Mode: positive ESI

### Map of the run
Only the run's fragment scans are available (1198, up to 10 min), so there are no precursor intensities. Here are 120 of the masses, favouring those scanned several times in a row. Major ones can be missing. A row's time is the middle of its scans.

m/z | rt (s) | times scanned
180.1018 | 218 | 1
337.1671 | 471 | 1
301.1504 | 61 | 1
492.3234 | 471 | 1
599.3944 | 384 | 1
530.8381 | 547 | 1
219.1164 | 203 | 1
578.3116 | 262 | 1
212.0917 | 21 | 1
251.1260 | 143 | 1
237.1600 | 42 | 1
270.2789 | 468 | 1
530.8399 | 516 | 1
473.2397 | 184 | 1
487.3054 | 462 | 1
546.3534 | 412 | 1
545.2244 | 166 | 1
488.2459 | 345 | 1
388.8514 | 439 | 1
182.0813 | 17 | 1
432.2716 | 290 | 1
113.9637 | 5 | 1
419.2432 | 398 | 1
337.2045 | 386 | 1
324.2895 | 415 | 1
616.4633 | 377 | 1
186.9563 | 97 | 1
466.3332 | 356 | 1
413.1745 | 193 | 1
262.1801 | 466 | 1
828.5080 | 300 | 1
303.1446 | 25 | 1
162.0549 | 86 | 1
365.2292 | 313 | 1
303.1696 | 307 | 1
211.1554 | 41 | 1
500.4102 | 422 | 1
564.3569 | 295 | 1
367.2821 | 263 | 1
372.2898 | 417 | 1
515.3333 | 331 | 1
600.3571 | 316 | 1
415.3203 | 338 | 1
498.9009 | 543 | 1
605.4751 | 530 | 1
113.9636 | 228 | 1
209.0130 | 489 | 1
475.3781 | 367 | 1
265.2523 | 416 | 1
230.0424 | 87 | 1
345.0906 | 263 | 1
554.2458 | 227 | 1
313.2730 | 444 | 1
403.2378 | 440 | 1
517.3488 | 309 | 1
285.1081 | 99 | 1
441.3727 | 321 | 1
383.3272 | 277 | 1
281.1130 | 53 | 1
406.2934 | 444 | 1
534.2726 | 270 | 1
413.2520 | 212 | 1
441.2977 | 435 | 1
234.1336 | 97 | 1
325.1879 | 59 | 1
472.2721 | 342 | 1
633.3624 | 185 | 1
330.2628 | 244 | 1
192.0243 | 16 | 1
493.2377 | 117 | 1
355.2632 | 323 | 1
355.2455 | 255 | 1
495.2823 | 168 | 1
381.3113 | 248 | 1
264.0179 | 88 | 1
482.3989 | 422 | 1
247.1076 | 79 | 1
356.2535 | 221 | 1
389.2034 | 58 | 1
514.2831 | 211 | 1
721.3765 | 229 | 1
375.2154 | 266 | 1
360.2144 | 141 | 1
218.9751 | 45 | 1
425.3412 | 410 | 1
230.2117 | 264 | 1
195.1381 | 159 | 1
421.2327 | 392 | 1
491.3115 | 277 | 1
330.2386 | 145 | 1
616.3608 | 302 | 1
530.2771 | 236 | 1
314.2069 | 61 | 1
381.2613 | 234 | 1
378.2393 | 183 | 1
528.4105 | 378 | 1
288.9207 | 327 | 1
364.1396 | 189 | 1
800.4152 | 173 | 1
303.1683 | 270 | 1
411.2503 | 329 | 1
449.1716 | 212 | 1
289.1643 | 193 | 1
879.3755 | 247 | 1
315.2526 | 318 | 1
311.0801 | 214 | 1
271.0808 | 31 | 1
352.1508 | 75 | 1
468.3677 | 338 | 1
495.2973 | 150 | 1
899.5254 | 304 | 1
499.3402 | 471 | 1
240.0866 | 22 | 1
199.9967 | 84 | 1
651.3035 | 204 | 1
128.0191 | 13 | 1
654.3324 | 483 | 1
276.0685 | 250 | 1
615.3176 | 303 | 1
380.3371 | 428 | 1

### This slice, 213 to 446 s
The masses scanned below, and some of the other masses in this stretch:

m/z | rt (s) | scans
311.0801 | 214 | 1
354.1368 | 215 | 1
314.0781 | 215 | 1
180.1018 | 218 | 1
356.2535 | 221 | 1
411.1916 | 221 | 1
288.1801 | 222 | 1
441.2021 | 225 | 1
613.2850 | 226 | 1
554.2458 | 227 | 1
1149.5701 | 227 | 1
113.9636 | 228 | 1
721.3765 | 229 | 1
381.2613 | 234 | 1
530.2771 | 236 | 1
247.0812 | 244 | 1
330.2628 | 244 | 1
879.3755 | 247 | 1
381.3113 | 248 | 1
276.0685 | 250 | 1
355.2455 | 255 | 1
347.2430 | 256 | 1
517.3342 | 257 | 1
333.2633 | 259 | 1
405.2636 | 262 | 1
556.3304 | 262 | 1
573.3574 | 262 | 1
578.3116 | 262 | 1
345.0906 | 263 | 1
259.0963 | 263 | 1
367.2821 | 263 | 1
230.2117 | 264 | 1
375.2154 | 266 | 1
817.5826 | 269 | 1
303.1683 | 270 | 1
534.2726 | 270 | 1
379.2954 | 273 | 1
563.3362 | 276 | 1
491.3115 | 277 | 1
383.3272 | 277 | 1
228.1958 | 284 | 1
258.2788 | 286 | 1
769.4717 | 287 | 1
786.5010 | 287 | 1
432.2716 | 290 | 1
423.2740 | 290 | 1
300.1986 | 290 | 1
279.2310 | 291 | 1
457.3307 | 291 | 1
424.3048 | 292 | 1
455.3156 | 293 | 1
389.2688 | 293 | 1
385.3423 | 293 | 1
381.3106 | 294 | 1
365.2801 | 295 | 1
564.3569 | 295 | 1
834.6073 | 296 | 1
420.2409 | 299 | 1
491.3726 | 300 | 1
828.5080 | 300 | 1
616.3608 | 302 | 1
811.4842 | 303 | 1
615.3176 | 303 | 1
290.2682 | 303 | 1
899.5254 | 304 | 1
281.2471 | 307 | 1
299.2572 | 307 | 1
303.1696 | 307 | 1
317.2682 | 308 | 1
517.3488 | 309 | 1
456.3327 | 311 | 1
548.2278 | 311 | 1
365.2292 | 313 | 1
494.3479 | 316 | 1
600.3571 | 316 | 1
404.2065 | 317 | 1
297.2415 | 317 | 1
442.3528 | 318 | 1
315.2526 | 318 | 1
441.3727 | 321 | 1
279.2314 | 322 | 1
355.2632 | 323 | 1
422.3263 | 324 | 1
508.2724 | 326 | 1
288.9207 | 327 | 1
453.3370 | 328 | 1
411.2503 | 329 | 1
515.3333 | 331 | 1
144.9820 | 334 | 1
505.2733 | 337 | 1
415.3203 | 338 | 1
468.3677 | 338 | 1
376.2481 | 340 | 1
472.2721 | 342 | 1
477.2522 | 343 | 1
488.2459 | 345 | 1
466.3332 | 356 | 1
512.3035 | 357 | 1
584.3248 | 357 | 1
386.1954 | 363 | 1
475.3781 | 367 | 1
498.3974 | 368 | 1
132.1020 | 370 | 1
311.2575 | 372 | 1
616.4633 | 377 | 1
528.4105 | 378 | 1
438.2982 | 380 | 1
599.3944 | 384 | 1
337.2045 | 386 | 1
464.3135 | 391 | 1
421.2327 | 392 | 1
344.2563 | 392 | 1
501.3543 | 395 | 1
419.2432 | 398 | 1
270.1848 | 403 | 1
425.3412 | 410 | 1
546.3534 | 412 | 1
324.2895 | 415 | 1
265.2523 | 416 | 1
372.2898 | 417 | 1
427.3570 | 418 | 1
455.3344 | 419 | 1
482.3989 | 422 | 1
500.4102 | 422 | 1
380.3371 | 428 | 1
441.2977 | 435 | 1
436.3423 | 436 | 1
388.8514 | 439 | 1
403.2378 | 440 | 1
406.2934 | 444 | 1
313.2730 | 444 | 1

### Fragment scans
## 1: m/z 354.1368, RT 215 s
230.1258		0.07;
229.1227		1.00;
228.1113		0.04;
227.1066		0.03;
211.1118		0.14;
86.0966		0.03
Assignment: Ion formula probably C17H24NO5S+. Confidence 0.57.
Annotated peaks: 229.1227 C15H17O2+ | 211.1118 C15H15O+

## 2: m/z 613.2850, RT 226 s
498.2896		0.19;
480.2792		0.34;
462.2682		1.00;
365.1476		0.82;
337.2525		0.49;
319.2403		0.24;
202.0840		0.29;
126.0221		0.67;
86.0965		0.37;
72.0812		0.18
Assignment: Tentatively 3-Sulfocholyltaurine, CC(CCC(=O)NCCS(=O)(=O)O)C1CCC2C3C(O)CC4CC(OS(=O)(=O)O)CCC4(C)C3CC(O)C12C or a related isomer (C26H45NO10S2, [M+NH4]+). Confidence 0.51. Class: Steroids and steroid derivatives.
Structure candidates for C26H45NO10S2 [M+NH4]+, most likely first: 3-Sulfocholyltaurine, CC(CCC(=O)NCCS(=O)(=O)O)C1CCC2C3C(O)CC4CC(OS(=O)(=O)O)CCC4(C)C3CC(O)C12C, p=0.39 | CC(CCC(=O)NCCS(=O)(=O)O)C1CCC2C3C(OS(=O)(=O)O)CC4CC(O)CCC4(C)C3CC(O)C12C, p=0.04 | other, p=0.57
Annotated peaks: 480.2792 C22H42NO10+ | 462.2682 C22H40NO9+ | 319.2403 C16H35N2O2S+ | 126.0221 C2H8NO3S+ | 86.0965 C5H12N+ | 72.0812 C4H10N+

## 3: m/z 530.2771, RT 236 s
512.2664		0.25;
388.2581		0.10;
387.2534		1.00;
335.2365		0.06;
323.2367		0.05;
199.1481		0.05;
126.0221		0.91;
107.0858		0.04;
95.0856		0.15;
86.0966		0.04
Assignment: Ion formula probably C26H44NO8S+. Confidence 0.88.
Annotated peaks: 512.2664 C26H42NO7S+ (H2O lost) | 387.2534 C24H35O4+ | 335.2365 C24H31O+ | 323.2367 C23H31O+ | 199.1481 C15H19+ | 126.0221 C2H8NO3S+ | 107.0858 C8H11+ | 95.0856 C7H11+ | 86.0966 C5H12N+

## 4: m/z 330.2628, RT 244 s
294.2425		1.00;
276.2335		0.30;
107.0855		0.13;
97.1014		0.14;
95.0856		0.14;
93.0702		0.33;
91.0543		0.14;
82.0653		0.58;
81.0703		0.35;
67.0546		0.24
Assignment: Ion C18H36NO4+, likely [M+H]+ of C18H35NO4; structure open. Confidence 0.90.
Annotated peaks: 294.2425 C18H32NO2+ (2 H2O lost) | 276.2335 C18H30NO+ (3 H2O lost) | 107.0855 C8H11+ | 97.1014 C7H13+ | 95.0856 C7H11+ | 93.0702 C7H9+ | 91.0543 C7H7+ | 82.0653 C5H8N+ | 81.0703 C6H9+ | 67.0546 C5H7+

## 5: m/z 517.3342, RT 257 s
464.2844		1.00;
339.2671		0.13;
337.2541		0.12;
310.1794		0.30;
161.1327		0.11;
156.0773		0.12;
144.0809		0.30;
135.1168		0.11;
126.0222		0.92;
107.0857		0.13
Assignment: Fragments with one fitting formula: 161.1327 C12H17+, 144.0809 C10H10N+, 135.1168 C10H15+, 107.0857 C8H11+. No formula scored well. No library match.

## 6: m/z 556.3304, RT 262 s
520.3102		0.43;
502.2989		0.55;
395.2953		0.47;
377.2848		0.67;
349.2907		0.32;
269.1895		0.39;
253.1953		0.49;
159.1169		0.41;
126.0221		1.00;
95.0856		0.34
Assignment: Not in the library, but it fragments like (((3a,7a)-3,7-dihydroxy-12-oxo-24-oxocholan-24-yl)amino)ethanesulfonic acid (CC(CCC(=O)NCCS(=O)(=O)O)C1CCC2C3C(O)CC4CC(O)CCC4(C)C3CC(=O)C12C) offset by +42.0470 = +C3H6. Likely C29H49NO7S, observed as [M+H]+. The scaffold is a hypothesis.
Annotated peaks: 395.2953 C27H39O2+ | 377.2848 C27H37O+ | 349.2907 C26H37+ | 269.1895 C19H25O+ | 253.1953 C19H25+ | 159.1169 C12H15+ | 126.0221 C2H8NO3S+ | 95.0856 C7H11+

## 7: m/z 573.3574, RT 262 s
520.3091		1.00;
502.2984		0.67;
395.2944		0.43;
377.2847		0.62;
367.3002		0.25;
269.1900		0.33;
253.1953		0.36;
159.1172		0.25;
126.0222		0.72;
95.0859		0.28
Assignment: Comes out with scan 6, and the two masses fit one molecule, C29H49NO7S, as [M+H]+ there and [M+NH4]+ here. That would make the ion C29H53N2O7S+.
Annotated peaks: 520.3091 C29H46NO5S+ (2 H2O + NH3 lost) | 502.2984 C29H44NO4S+ | 367.3002 C26H39O+ | 269.1900 C19H25O+ | 253.1953 C19H25+ | 159.1172 C12H15+ | 126.0222 C2H8NO3S+ | 95.0859 C7H11+

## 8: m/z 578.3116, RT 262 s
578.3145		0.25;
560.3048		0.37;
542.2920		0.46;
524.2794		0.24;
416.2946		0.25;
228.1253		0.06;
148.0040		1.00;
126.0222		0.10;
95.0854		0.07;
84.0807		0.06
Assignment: Appears at about the same time as scan 6, and together they fit one molecule, C29H49NO7S, as [M+H]+ there and [M+Na]+ here. The ion is then C29H49NNaO7S+.
Annotated peaks: 578.3145 C29H49NNaO7S+ (precursor) | 560.3048 C29H47NNaO6S+ (H2O lost) | 126.0222 C2H8NO3S+ | 95.0854 C7H11+ | 84.0807 C5H10N+

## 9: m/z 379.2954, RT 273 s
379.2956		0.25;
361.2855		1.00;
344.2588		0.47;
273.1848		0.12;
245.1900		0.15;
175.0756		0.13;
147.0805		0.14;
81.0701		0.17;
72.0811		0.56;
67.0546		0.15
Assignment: Ion C22H39N2O3+, likely [M+H]+ of C22H38N2O3; structure open. Confidence 0.89.
Annotated peaks: 379.2956 C22H39N2O3+ (precursor) | 361.2855 C22H37N2O2+ (H2O lost) | 344.2588 C22H34NO2+ (H2O + NH3 lost) | 245.1900 C17H25O+ | 175.0756 C11H11O2+ | 147.0805 C10H11O+ | 81.0701 C6H9+ | 72.0811 C4H10N+ | 67.0546 C5H7+

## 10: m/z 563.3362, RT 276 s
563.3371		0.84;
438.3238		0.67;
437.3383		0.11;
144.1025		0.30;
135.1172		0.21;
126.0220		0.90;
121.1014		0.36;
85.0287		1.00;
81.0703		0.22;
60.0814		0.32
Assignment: Ion C27H51N2O8S+, likely [M+H]+ of C27H50N2O8S; structure open. Confidence 0.92.
Structure candidates for C27H50N2O8S [M+H]+, most likely first: C[N+](C)(C)CC(CC(=O)[O-])OC(=O)CCCCCCCC=CCCCCCCCC(=O)NCCS(=O)(=O)O (in silico), p=0.19 | other, p=0.81
Annotated peaks: 563.3371 C27H51N2O8S+ (precursor) | 437.3383 C25H45N2O4+ | 144.1025 C7H14NO2+ | 135.1172 C10H15+ | 126.0220 C2H8NO3S+ | 121.1014 C9H13+ | 85.0287 C4H5O2+ | 81.0703 C6H9+ | 60.0814 C3H10N+

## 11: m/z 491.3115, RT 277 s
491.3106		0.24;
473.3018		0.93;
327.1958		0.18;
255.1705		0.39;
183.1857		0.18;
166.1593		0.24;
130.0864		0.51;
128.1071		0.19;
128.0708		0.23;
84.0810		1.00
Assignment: Ion formula probably C27H43N2O6+. Confidence 0.77.
Annotated peaks: 491.3106 C27H43N2O6+ (precursor) | 473.3018 C27H41N2O5+ (H2O lost) | 327.1958 C21H27O3+ | 255.1705 C13H23N2O3+ | 183.1857 C11H23N2+ | 166.1593 C11H20N+ | 130.0864 C6H12NO2+ | 128.1071 C7H14NO+ | 128.0708 C6H10NO2+ | 84.0810 C5H10N+

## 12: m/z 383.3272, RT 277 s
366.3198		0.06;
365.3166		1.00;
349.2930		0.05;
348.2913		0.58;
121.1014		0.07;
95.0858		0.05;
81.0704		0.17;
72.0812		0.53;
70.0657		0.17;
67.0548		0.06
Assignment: Ion C22H43N2O3+, likely [M+H]+ of C22H42N2O3; structure open. Confidence 0.97.
Annotated peaks: 365.3166 C22H41N2O2+ (H2O lost) | 348.2913 C22H38NO2+ (H2O + NH3 lost) | 121.1014 C9H13+ | 95.0858 C7H11+ | 81.0704 C6H9+ | 72.0812 C4H10N+ | 70.0657 C4H8N+ | 67.0548 C5H7+

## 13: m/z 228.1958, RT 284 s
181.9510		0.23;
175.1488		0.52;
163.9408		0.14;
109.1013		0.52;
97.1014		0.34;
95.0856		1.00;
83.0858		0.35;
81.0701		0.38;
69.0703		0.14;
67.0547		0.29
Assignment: Ion formula C13H26NO2+; adduct and structure open. Confidence 1.00.
Annotated peaks: 175.1488 C13H19+ (2 H2O + NH3 lost) | 109.1013 C8H13+ | 97.1014 C7H13+ | 95.0856 C7H11+ | 83.0858 C6H11+ | 81.0701 C6H9+ | 69.0703 C5H9+ | 67.0547 C5H7+

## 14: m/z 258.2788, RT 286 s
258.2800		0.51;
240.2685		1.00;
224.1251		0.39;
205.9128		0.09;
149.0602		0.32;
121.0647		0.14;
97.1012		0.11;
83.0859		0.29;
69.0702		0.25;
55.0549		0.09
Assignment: Ion C16H36NO+, likely [M+H]+ of C16H35NO; structure open. Confidence 0.92.
Structure candidates for C16H35NO [M+H]+, most likely first: 1-aminohexadecan-2-ol, CCCCCCCCCCCCCCC(O)CN, p=0.22 | CCCCCCCCCCCCC(O)CCCN (in silico), p=0.03 | other, p=0.75
Annotated peaks: 258.2800 C16H36NO+ (precursor) | 240.2685 C16H34N+ (H2O lost) | 97.1012 C7H13+ | 83.0859 C6H11+ | 69.0702 C5H9+ | 55.0549 C4H7+

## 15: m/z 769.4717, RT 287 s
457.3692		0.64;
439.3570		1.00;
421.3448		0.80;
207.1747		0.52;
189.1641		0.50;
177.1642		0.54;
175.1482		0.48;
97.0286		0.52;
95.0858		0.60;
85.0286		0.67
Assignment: Ion C41H69O13+, likely [M+H]+ of C41H68O13; structure open. Confidence 0.92.
Annotated peaks: 457.3692 C30H49O3+ | 439.3570 C30H47O2+ | 207.1747 C14H23O+ | 189.1641 C14H21+ | 177.1642 C13H21+ | 175.1482 C13H19+ | 97.0286 C5H5O2+ | 95.0858 C7H11+ | 85.0286 C4H5O2+

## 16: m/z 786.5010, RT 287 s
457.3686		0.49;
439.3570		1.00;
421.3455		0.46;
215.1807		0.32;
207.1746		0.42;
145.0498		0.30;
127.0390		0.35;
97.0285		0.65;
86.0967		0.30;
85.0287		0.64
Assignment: Comes out with scan 15, and together they fit one molecule, C41H68O13, as [M+H]+ there and [M+NH4]+ here. The ion is then C41H72NO13+.
Annotated peaks: 457.3686 C30H49O3+ | 439.3570 C30H47O2+ | 421.3455 C30H45O+ | 207.1746 C14H23O+ | 145.0498 C6H9O4+ | 127.0390 C6H7O3+ | 97.0285 C5H5O2+ | 85.0287 C4H5O2+

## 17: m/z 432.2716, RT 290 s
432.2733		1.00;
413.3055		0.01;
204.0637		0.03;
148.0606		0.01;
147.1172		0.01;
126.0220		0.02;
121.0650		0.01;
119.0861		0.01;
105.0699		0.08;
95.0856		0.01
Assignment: Ion formula C23H39NNaO5+; adduct and structure open. This ion alone may not settle the call. Confidence 0.94.
Annotated peaks: 432.2733 C23H39NNaO5+ (precursor) | 204.0637 C9H11NNaO3+ | 148.0606 C5H10NO4+ | 147.1172 C11H15+ | 121.0650 C8H9O+ | 119.0861 C9H11+ | 105.0699 C8H9+ | 95.0856 C7H11+

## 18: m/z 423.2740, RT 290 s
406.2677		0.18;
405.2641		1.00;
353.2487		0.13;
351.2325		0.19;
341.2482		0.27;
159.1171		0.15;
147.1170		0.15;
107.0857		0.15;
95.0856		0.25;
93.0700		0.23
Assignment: Ion formula C24H39O6+; adduct and structure open. Confidence 0.97.
Annotated peaks: 405.2641 C24H37O5+ (H2O lost) | 351.2325 C24H31O2+ | 341.2482 C23H33O2+ | 159.1171 C12H15+ | 147.1170 C11H15+ | 107.0857 C8H11+ | 95.0856 C7H11+ | 93.0700 C7H9+

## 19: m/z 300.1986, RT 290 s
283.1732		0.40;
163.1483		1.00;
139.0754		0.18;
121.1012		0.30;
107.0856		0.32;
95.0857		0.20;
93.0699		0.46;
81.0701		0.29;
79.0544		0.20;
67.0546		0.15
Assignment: Ion formula C16H30NO2S+; adduct and structure open. Confidence 0.93.
Annotated peaks: 283.1732 C16H27O2S+ (NH3 lost) | 163.1483 C12H19+ | 139.0754 C8H11O2+ | 121.1012 C9H13+ | 107.0856 C8H11+ | 95.0857 C7H11+ | 93.0699 C7H9+ | 81.0701 C6H9+ | 79.0544 C6H7+ | 67.0546 C5H7+

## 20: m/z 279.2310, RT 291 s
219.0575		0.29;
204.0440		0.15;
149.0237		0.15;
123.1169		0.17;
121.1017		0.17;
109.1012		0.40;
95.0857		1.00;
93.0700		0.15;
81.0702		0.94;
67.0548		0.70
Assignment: Ion formula C18H31O2+; adduct and structure open. Confidence 1.00.
Annotated peaks: 123.1169 C9H15+ | 121.1017 C9H13+ | 109.1012 C8H13+ | 95.0857 C7H11+ | 93.0700 C7H9+ | 81.0702 C6H9+ | 67.0548 C5H7+

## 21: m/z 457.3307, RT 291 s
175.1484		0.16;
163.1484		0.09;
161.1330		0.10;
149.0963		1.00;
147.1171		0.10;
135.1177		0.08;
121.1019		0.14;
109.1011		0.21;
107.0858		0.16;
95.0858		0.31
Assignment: Ion formula C29H45O4+; adduct and structure open. Confidence 1.00.
Annotated peaks: 175.1484 C13H19+ | 163.1484 C12H19+ | 161.1330 C12H17+ | 149.0963 C10H13O+ | 147.1171 C11H15+ | 135.1177 C10H15+ | 121.1019 C9H13+ | 109.1011 C8H13+ | 107.0858 C8H11+ | 95.0858 C7H11+

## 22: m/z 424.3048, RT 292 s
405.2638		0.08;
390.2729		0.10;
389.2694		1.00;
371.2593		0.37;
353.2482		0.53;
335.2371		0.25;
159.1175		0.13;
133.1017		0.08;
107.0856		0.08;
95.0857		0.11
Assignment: Likely CC(CCC(=O)O)C1CCC2C3C(=O)C(O)C4CC(O)CCC4(C)C3CCC12C or a close isomer (C24H38O5, [M+NH4]+). Confidence 0.74.
Structure candidates for C24H38O5 [M+NH4]+, most likely first: CC(CCC(=O)O)C1CCC2C3C(=O)C(O)C4CC(O)CCC4(C)C3CCC12C, p=0.14 | other, p=0.86
Annotated peaks: 389.2694 C24H37O4+ (H2O + NH3 lost) | 371.2593 C24H35O3+ (2 H2O + NH3 lost) | 353.2482 C24H33O2+ | 335.2371 C24H31O+ | 159.1175 C12H15+ | 133.1017 C10H13+ | 107.0856 C8H11+ | 95.0857 C7H11+

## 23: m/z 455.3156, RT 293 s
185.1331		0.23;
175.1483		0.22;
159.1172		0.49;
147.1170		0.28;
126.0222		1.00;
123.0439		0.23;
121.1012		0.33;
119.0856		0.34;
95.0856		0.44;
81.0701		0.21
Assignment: Ion formula probably C29H43O4+. Confidence 0.80. Class: Steroids and steroid derivatives.
Annotated peaks: 185.1331 C14H17+ | 175.1483 C13H19+ | 159.1172 C12H15+ | 147.1170 C11H15+ | 123.0439 C7H7O2+ | 121.1012 C9H13+ | 119.0856 C9H11+ | 95.0856 C7H11+ | 81.0701 C6H9+

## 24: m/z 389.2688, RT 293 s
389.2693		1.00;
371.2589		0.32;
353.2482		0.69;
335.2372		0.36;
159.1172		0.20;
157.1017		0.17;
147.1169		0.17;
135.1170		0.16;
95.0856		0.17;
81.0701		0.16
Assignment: Comes out with scan 22, and together they fit one molecule, C24H38O5, as [M+NH4]+ there and [M+H-H2O]+ here. So this ion is probably C24H37O4+.
Annotated peaks: 389.2693 C24H37O4+ (precursor) | 371.2589 C24H35O3+ (H2O lost) | 353.2482 C24H33O2+ (2 H2O lost) | 335.2372 C24H31O+ (3 H2O lost) | 159.1172 C12H15+ | 157.1017 C12H13+ | 147.1169 C11H15+ | 135.1170 C10H15+ | 95.0856 C7H11+ | 81.0701 C6H9+

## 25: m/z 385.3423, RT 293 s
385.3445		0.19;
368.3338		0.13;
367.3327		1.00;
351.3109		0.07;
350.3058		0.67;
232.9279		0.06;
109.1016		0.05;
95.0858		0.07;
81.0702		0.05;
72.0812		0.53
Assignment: Ion C22H45N2O3+, likely [M+H]+ of C22H44N2O3; structure open. Confidence 0.97.
Annotated peaks: 385.3445 C22H45N2O3+ (precursor) | 367.3327 C22H43N2O2+ (H2O lost) | 350.3058 C22H40NO2+ (H2O + NH3 lost) | 109.1016 C8H13+ | 95.0858 C7H11+ | 81.0702 C6H9+ | 72.0812 C4H10N+

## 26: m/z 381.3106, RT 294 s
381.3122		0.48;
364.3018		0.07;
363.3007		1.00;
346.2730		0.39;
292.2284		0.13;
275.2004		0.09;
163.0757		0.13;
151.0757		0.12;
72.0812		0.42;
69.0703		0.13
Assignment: Ion C22H41N2O3+, likely [M+H]+ of C22H40N2O3; structure open. Confidence 0.92.
Annotated peaks: 381.3122 C22H41N2O3+ (precursor) | 363.3007 C22H39N2O2+ (H2O lost) | 346.2730 C22H36NO2+ (H2O + NH3 lost) | 292.2284 C18H30NO2+ (C4H11NO lost) | 163.0757 C10H11O2+ | 151.0757 C9H11O2+ | 72.0812 C4H10N+ | 69.0703 C5H9+

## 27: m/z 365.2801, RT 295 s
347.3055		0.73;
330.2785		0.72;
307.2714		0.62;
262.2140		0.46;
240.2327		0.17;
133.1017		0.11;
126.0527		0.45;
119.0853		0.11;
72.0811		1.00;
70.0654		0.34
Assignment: Fragments with one fitting formula: 133.1017 C10H13+, 119.0853 C9H11+, 72.0811 C4H10N+, 70.0654 C4H8N+. Possible markers: 70.0654 (proline immonium). No formula scored well. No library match.

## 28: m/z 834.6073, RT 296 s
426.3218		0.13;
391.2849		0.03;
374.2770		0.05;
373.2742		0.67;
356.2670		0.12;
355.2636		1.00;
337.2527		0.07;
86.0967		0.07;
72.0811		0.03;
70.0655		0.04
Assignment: Ion formula C48H84NO10+; adduct and structure open. Confidence 0.95.
Annotated peaks: 426.3218 C24H44NO5+ | 373.2742 C24H37O3+ | 355.2636 C24H35O2+ | 337.2527 C24H33O+

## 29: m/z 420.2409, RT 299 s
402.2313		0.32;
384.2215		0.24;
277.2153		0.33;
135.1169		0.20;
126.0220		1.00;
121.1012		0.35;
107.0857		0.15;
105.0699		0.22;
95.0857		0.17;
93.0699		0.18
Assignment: Ion C20H38NO6S+, likely [M+H]+ of C20H37NO6S; structure open. Confidence 0.83.
Annotated peaks: 402.2313 C20H36NO5S+ (H2O lost) | 384.2215 C20H34NO4S+ (2 H2O lost) | 277.2153 C18H29O2+ | 135.1169 C10H15+ | 126.0220 C2H8NO3S+ | 121.1012 C9H13+ | 107.0857 C8H11+ | 105.0699 C8H9+ | 95.0857 C7H11+ | 93.0699 C7H9+

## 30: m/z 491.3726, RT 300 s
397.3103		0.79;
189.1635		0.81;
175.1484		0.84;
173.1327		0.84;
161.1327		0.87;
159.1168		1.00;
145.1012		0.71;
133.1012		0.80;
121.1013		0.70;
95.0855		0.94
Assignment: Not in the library, but it fragments like Protopanaxatriol (CC(C)=CCCC(C)(O)C1CCC2(C)C1C(O)CC1C3(C)CCC(O)C(C)(C)C3C(O)CC12C) offset by +13.9793 = +O -H2. Formula C30H50O5, [M+H]+. The scaffold is a hypothesis.
Annotated peaks: 189.1635 C14H21+ | 175.1484 C13H19+ | 173.1327 C13H17+ | 161.1327 C12H17+ | 159.1168 C12H15+ | 145.1012 C11H13+ | 133.1012 C10H13+ | 121.1013 C9H13+ | 95.0855 C7H11+

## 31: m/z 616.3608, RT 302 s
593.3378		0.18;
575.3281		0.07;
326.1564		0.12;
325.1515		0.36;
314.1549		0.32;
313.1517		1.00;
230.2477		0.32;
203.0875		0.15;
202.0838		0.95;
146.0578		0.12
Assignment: Ranked ion formulas (unconfirmed): C31H55NO9P+ 0.54. If right, neutral C31H54NO9P, [M+H]+. Under C31H55NO9P+: peaks explained: 230.2477 C14H32NO+, 202.0838 C5H17NO5P+. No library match.

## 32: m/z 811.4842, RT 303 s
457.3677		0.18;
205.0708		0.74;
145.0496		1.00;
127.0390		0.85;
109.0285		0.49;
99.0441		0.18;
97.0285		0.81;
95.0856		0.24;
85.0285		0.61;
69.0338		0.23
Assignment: Ion C43H71O14+, likely [M+H]+ of C43H70O14; structure open. Confidence 0.99.
Annotated peaks: 457.3677 C30H49O3+ | 205.0708 C8H13O6+ | 145.0496 C6H9O4+ | 127.0390 C6H7O3+ | 109.0285 C6H5O2+ | 99.0441 C5H7O2+ | 97.0285 C5H5O2+ | 95.0856 C7H11+ | 85.0285 C4H5O2+ | 69.0338 C4H5O+

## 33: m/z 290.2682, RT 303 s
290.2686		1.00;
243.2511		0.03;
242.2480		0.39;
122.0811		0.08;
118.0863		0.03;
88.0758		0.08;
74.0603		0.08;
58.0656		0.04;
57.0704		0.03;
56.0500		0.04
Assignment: Ion formula C16H36NO3+; adduct and structure open. Confidence 0.99.
Annotated peaks: 290.2686 C16H36NO3+ (precursor) | 242.2480 C15H32NO+ (CH4O2 lost) | 122.0811 C4H12NO3+ | 118.0863 C5H12NO2+ | 88.0758 C4H10NO+ | 74.0603 C3H8NO+ | 58.0656 C3H8N+ | 57.0704 C4H9+ | 56.0500 C3H6N+

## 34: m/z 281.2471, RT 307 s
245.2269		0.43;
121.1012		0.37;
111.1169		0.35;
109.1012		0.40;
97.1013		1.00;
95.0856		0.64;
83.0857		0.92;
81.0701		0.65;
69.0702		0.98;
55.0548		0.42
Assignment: Ion formula C18H33O2+; adduct and structure open. Confidence 1.00. Class: Fatty Acyls.
Annotated peaks: 245.2269 C18H29+ (2 H2O lost) | 121.1012 C9H13+ | 111.1169 C8H15+ | 109.1012 C8H13+ | 97.1013 C7H13+ | 95.0856 C7H11+ | 83.0857 C6H11+ | 81.0701 C6H9+ | 69.0702 C5H9+ | 55.0548 C4H7+

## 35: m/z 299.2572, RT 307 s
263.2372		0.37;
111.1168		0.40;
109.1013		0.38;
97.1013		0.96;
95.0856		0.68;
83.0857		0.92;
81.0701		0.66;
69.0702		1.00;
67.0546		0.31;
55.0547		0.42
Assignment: Ion formula C18H35O3+; adduct and structure open. Confidence 1.00.
Annotated peaks: 263.2372 C18H31O+ (2 H2O lost) | 111.1168 C8H15+ | 109.1013 C8H13+ | 97.1013 C7H13+ | 95.0856 C7H11+ | 83.0857 C6H11+ | 81.0701 C6H9+ | 69.0702 C5H9+ | 67.0546 C5H7+ | 55.0547 C4H7+

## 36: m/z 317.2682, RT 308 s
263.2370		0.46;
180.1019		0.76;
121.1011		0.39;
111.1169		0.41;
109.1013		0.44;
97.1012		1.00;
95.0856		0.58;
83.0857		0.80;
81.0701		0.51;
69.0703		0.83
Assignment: Ion C18H37O4+, likely [M+H]+ of C18H36O4; structure open. Confidence 0.97.
Annotated peaks: 263.2370 C18H31O+ (3 H2O lost) | 121.1011 C9H13+ | 111.1169 C8H15+ | 109.1013 C8H13+ | 97.1012 C7H13+ | 95.0856 C7H11+ | 83.0857 C6H11+ | 81.0701 C6H9+ | 69.0703 C5H9+

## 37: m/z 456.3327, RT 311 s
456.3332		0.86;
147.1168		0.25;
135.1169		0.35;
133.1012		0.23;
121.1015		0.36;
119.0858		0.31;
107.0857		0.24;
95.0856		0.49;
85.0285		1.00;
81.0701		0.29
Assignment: [M+H]+ of CAR 18:2;O2, C25H45NO6 (rule-based lipid annotation).
Annotated peaks: 456.3332 C25H46NO6+ (precursor) | 147.1168 C11H15+ | 135.1169 C10H15+ | 133.1012 C10H13+ | 121.1015 C9H13+ | 119.0858 C9H11+ | 107.0857 C8H11+ | 95.0856 C7H11+ | 85.0285 C4H5O2+ | 81.0701 C6H9+

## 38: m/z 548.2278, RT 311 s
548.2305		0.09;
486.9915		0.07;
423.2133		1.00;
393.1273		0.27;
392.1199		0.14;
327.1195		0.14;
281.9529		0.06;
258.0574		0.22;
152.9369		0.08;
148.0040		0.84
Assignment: Ion formula probably C26H39NNaO8S+. This ion alone may not settle the call. Confidence 0.72.
Annotated peaks: 548.2305 C26H39NNaO8S+ (precursor) | 423.2133 C24H32NaO5+ | 327.1195 C17H20NaO5+

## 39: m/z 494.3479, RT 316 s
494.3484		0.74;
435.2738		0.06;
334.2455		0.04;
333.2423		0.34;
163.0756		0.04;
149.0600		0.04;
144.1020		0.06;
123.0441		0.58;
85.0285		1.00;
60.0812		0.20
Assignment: acylcarnitine; CAR 21:4;O2; C28H47NO6; [M+H]+. The places of the oxygens and of any double bond are not determined.
Annotated peaks: 494.3484 C28H48NO6+ (precursor) | 435.2738 C25H39O6+ (C3H9N lost) | 333.2423 C21H33O3+ | 163.0756 C10H11O2+ | 149.0600 C9H9O2+ | 144.1020 C7H14NO2+ | 123.0441 C7H7O2+ | 85.0285 C4H5O2+ | 60.0812 C3H10N+

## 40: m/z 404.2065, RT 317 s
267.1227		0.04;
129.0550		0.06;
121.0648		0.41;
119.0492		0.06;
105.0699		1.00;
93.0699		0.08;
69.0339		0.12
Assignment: Ion C22H30NO6+, likely [M+NH4]+ of C22H26O6; structure open. Confidence 0.97.
Structure candidates for C22H26O6 [M+NH4]+, most likely first: Cc1ccc(C2OC3COC(c4ccc(C)cc4)OC3C(C(O)CO)O2)cc1, p=0.47 | Cc1ccc(C2OCC(C(O)C(O)C3COC(c4ccc(C)cc4)O3)O2)cc1, p=0.09 | Cc1ccccc1C1OC2COC(c3ccccc3C)OC2C(C(O)CO)O1, p=0.04 | Cc1ccc(C2OCC(C3OC(c4ccc(C)cc4)OC3C(O)CO)O2)cc1, p=0.03 | other, p=0.37
Annotated peaks: 267.1227 C14H19O5+ | 129.0550 C6H9O3+ | 121.0648 C8H9O+ | 119.0492 C8H7O+ | 105.0699 C8H9+ | 93.0699 C7H9+ | 69.0339 C4H5O+

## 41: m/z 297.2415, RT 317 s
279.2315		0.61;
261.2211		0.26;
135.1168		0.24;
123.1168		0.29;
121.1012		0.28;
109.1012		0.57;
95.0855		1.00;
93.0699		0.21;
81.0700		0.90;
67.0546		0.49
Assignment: Ion formula C18H33O3+; adduct and structure open. Confidence 1.00.
Annotated peaks: 279.2315 C18H31O2+ (H2O lost) | 261.2211 C18H29O+ (2 H2O lost) | 135.1168 C10H15+ | 123.1168 C9H15+ | 121.1012 C9H13+ | 109.1012 C8H13+ | 95.0855 C7H11+ | 93.0699 C7H9+ | 81.0700 C6H9+ | 67.0546 C5H7+

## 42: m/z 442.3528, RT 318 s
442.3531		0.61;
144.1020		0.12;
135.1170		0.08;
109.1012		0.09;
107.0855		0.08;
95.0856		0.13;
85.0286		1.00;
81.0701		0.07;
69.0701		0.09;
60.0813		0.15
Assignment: [M+H]+ of CAR 18:1;O, C25H47NO5 (rule-based lipid annotation).
Annotated peaks: 442.3531 C25H48NO5+ (precursor) | 144.1020 C7H14NO2+ | 135.1170 C10H15+ | 109.1012 C8H13+ | 107.0855 C8H11+ | 95.0856 C7H11+ | 85.0286 C4H5O2+ | 81.0701 C6H9+ | 69.0701 C5H9+ | 60.0813 C3H10N+

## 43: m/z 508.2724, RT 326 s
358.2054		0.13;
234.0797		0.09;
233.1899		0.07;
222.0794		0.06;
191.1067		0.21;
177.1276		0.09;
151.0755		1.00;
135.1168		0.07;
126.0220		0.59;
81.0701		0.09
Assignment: Ion C27H42NO6S+, likely [M+H]+ of C27H41NO6S; structure open. Confidence 0.90.
Structure candidates for C27H41NO6S [M+H]+, most likely first: CC(=CCCC1(C)CCc2cc(O)c(C)c(C)c2O1)CCC=C(C)CCC(=O)NCCS(=O)(=O)O (in silico), p=0.21 | other, p=0.79
Annotated peaks: 358.2054 C18H32NO4S+ | 234.0797 C9H16NO4S+ | 233.1899 C16H25O+ | 222.0794 C8H16NO4S+ | 191.1067 C12H15O2+ | 177.1276 C12H17O+ | 151.0755 C9H11O2+ | 135.1168 C10H15+ | 126.0220 C2H8NO3S+ | 81.0701 C6H9+

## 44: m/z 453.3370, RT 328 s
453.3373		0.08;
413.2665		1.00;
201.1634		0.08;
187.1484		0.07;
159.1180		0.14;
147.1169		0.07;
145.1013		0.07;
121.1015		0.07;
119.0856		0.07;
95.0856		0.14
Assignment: Ion formula C30H45O3+; adduct and structure open. Much of the strong signal is not assigned to this ion.

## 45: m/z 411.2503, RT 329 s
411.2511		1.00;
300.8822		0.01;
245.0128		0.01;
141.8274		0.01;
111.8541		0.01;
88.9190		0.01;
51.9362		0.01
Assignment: Ion formula C24H36NaO4+; adduct and structure open. This ion alone may not settle the call.

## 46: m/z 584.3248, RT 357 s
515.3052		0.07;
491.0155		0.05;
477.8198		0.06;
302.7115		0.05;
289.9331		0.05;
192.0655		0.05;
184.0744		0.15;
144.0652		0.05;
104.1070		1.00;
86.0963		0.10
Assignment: Fragments with one fitting formula: 144.0652 C6H10NO3+, 104.1070 C5H14NO+, 86.0963 C5H12N+. Possible markers: 104.1070 (choline). No formula scored well. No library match.

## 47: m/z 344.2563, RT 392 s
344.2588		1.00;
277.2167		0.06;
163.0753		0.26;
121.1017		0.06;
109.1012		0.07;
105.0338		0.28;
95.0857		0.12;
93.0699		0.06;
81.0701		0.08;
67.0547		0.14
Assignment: Fragments with one fitting formula: 121.1017 C9H13+, 109.1012 C8H13+, 95.0857 C7H11+, 93.0699 C7H9+, 81.0701 C6H9+, 67.0547 C5H7+. No formula scored well. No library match.

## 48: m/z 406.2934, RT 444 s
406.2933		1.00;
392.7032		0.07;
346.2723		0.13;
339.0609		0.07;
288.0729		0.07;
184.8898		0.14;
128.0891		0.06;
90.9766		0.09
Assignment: Ion formula C22H41NNaO4+; adduct and structure open. This ion alone may not settle the call.

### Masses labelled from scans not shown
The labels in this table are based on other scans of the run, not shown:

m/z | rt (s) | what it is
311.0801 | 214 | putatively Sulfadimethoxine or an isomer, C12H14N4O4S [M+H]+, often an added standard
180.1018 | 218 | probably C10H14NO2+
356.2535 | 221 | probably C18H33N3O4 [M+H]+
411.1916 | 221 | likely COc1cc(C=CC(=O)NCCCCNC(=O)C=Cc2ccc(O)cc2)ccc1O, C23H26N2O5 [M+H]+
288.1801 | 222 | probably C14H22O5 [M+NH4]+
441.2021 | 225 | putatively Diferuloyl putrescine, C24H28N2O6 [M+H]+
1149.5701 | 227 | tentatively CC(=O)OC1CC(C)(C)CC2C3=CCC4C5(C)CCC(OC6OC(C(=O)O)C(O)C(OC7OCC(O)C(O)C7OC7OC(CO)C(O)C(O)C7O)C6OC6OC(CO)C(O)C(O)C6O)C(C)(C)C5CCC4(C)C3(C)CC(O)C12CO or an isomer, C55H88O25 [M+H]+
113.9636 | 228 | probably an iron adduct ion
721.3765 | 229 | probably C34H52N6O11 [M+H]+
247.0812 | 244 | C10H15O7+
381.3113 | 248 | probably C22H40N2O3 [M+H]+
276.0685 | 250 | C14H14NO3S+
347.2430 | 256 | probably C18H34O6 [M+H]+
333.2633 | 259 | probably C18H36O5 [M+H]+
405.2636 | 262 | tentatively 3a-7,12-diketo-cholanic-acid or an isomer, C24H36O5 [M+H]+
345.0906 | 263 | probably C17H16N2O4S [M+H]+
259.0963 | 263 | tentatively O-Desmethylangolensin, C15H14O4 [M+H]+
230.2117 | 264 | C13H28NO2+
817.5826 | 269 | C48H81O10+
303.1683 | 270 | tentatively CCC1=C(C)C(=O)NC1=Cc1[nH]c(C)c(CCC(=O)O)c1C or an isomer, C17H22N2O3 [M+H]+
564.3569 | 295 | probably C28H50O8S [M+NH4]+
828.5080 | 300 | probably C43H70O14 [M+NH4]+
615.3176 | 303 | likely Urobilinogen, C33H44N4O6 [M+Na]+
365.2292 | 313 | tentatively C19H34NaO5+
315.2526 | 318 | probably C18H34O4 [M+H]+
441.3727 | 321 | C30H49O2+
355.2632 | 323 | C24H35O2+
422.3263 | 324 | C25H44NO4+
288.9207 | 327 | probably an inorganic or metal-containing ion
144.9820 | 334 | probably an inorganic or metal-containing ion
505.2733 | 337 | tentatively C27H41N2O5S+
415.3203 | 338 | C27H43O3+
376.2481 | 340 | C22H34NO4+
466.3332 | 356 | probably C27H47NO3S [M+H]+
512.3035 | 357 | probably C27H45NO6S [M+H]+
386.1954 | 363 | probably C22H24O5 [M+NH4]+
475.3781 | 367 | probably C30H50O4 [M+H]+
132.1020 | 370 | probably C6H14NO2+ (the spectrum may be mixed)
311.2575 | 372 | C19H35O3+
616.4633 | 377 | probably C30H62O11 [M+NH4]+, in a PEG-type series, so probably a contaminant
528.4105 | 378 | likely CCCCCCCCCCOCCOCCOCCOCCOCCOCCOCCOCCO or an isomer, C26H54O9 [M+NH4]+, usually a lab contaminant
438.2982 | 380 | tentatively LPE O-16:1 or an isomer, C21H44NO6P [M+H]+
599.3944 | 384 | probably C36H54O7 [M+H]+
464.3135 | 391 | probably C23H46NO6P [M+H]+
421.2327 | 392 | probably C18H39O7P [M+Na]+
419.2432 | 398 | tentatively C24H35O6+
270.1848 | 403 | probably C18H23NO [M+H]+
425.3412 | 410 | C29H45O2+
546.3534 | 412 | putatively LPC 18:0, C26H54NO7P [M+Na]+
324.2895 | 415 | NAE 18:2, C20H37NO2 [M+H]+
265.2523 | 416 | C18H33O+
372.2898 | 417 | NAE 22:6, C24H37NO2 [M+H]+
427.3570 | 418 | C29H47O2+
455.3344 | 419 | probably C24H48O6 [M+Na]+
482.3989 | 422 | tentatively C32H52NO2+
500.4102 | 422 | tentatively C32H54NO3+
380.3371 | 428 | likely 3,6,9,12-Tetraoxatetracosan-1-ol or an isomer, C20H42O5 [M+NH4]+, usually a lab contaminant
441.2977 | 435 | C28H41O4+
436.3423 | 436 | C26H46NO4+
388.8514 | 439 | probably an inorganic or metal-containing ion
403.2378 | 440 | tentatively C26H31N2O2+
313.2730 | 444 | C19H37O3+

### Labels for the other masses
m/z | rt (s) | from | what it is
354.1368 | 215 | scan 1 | tentatively C17H24NO5S+
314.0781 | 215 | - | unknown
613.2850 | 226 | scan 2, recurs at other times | tentatively 3-Sulfocholyltaurine or an isomer, C26H45NO10S2 [M+NH4]+ (perhaps background, or a peak's tail)
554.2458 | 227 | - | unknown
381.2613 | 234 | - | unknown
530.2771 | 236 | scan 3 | tentatively C26H44NO8S+
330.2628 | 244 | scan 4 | probably C18H35NO4 [M+H]+
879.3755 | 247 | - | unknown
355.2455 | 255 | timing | probably [M+Na]+ of the molecule that gives 333.2633 (C18H36O5)
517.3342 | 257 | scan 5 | unknown
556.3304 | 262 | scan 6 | probably C29H49NO7S [M+H]+
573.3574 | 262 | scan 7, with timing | probably [M+NH4]+ of the molecule that gives 556.3304 (C29H49NO7S)
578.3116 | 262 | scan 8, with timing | probably [M+Na]+ of the molecule that gives 556.3304 (C29H49NO7S)
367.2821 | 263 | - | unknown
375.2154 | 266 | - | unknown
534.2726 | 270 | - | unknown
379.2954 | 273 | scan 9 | probably C22H38N2O3 [M+H]+
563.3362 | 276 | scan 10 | probably C27H50N2O8S [M+H]+
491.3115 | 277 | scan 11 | tentatively C27H43N2O6+
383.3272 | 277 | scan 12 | probably C22H42N2O3 [M+H]+
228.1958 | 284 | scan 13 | C13H26NO2+
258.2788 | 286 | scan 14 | probably C16H35NO [M+H]+
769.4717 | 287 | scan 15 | probably C41H68O13 [M+H]+
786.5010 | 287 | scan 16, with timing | probably [M+NH4]+ of the molecule that gives 769.4717 (C41H68O13)
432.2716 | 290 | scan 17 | probably C23H39NNaO5+
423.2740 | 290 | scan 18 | C24H39O6+
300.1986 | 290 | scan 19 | C16H30NO2S+
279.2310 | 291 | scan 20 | C18H31O2+
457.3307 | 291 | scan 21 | C29H45O4+
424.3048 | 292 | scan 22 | likely CC(CCC(=O)O)C1CCC2C3C(=O)C(O)C4CC(O)CCC4(C)C3CCC12C or an isomer, C24H38O5 [M+NH4]+
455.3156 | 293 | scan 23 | tentatively C29H43O4+
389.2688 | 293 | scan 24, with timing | probably [M+H-H2O]+ of the molecule that gives 424.3048 (C24H38O5)
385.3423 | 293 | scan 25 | probably C22H44N2O3 [M+H]+
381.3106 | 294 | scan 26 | probably C22H40N2O3 [M+H]+
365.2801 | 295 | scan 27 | unknown
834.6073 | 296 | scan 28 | C48H84NO10+
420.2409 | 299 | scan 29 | probably C20H37NO6S [M+H]+
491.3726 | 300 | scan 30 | probably C30H50O5 [M+H]+
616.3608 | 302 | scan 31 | unknown
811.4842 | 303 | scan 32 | probably C43H70O14 [M+H]+
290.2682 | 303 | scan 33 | C16H36NO3+
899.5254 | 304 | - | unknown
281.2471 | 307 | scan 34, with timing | probably [M+H-2H2O]+ of the molecule that gives 317.2682 (C18H36O4)
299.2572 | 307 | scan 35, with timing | probably [M+H-H2O]+ of the molecule that gives 317.2682 (C18H36O4)
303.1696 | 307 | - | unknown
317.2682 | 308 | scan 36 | probably C18H36O4 [M+H]+
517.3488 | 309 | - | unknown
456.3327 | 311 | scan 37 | CAR 18:2;O2, C25H45NO6 [M+H]+
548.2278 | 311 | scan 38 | tentatively C26H39NNaO8S+
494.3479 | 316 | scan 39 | CAR 21:4;O2, C28H47NO6 [M+H]+
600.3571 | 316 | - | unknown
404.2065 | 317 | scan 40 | probably C22H26O6 [M+NH4]+
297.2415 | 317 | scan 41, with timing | probably [M+H-H2O]+ of the molecule that gives 315.2526 (C18H34O4)
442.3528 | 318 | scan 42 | CAR 18:1;O, C25H47NO5 [M+H]+
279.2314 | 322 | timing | probably [M+H-2H2O]+ of the molecule that gives 315.2526 (C18H34O4)
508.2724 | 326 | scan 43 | probably C27H41NO6S [M+H]+
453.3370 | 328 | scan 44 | probably C30H45O3+ (the spectrum may be mixed)
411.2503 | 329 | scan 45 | probably C24H36NaO4+
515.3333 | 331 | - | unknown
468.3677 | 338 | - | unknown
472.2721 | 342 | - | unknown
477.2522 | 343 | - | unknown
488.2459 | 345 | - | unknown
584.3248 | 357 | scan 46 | unknown
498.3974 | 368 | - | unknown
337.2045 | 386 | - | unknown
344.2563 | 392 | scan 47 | unknown
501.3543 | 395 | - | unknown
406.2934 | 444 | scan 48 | probably C22H41NNaO4+

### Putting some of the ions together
- At 259 s, 2 masses probably come from one molecule, C18H36O5: 333.2633 [M+H]+ and 355.2455 [M+Na]+.
- At 262 s, 3 masses probably come from one molecule, C29H49NO7S: 556.3304 [M+H]+, 578.3116 [M+Na]+ and 573.3574 [M+NH4]+.
- At 287 s, 2 masses probably come from one molecule, C41H68O13: 769.4717 [M+H]+ and 786.5010 [M+NH4]+.
- At 292 s, 2 masses probably come from one molecule, likely CC(CCC(=O)O)C1CCC2C3C(=O)C(O)C4CC(O)CCC4(C)C3CCC12C or an isomer (C24H38O5): 424.3048 [M+NH4]+ and 389.2688 [M+H-H2O]+.
- At 308 s, 3 masses probably come from one molecule, C18H36O4: 317.2682 [M+H]+, 299.2572 [M+H-H2O]+ and 281.2471 [M+H-2H2O]+.
- At 318 s, 3 masses probably come from one molecule, C18H34O4: 315.2526 [M+H]+, 297.2415 [M+H-H2O]+ and 279.2314 [M+H-2H2O]+.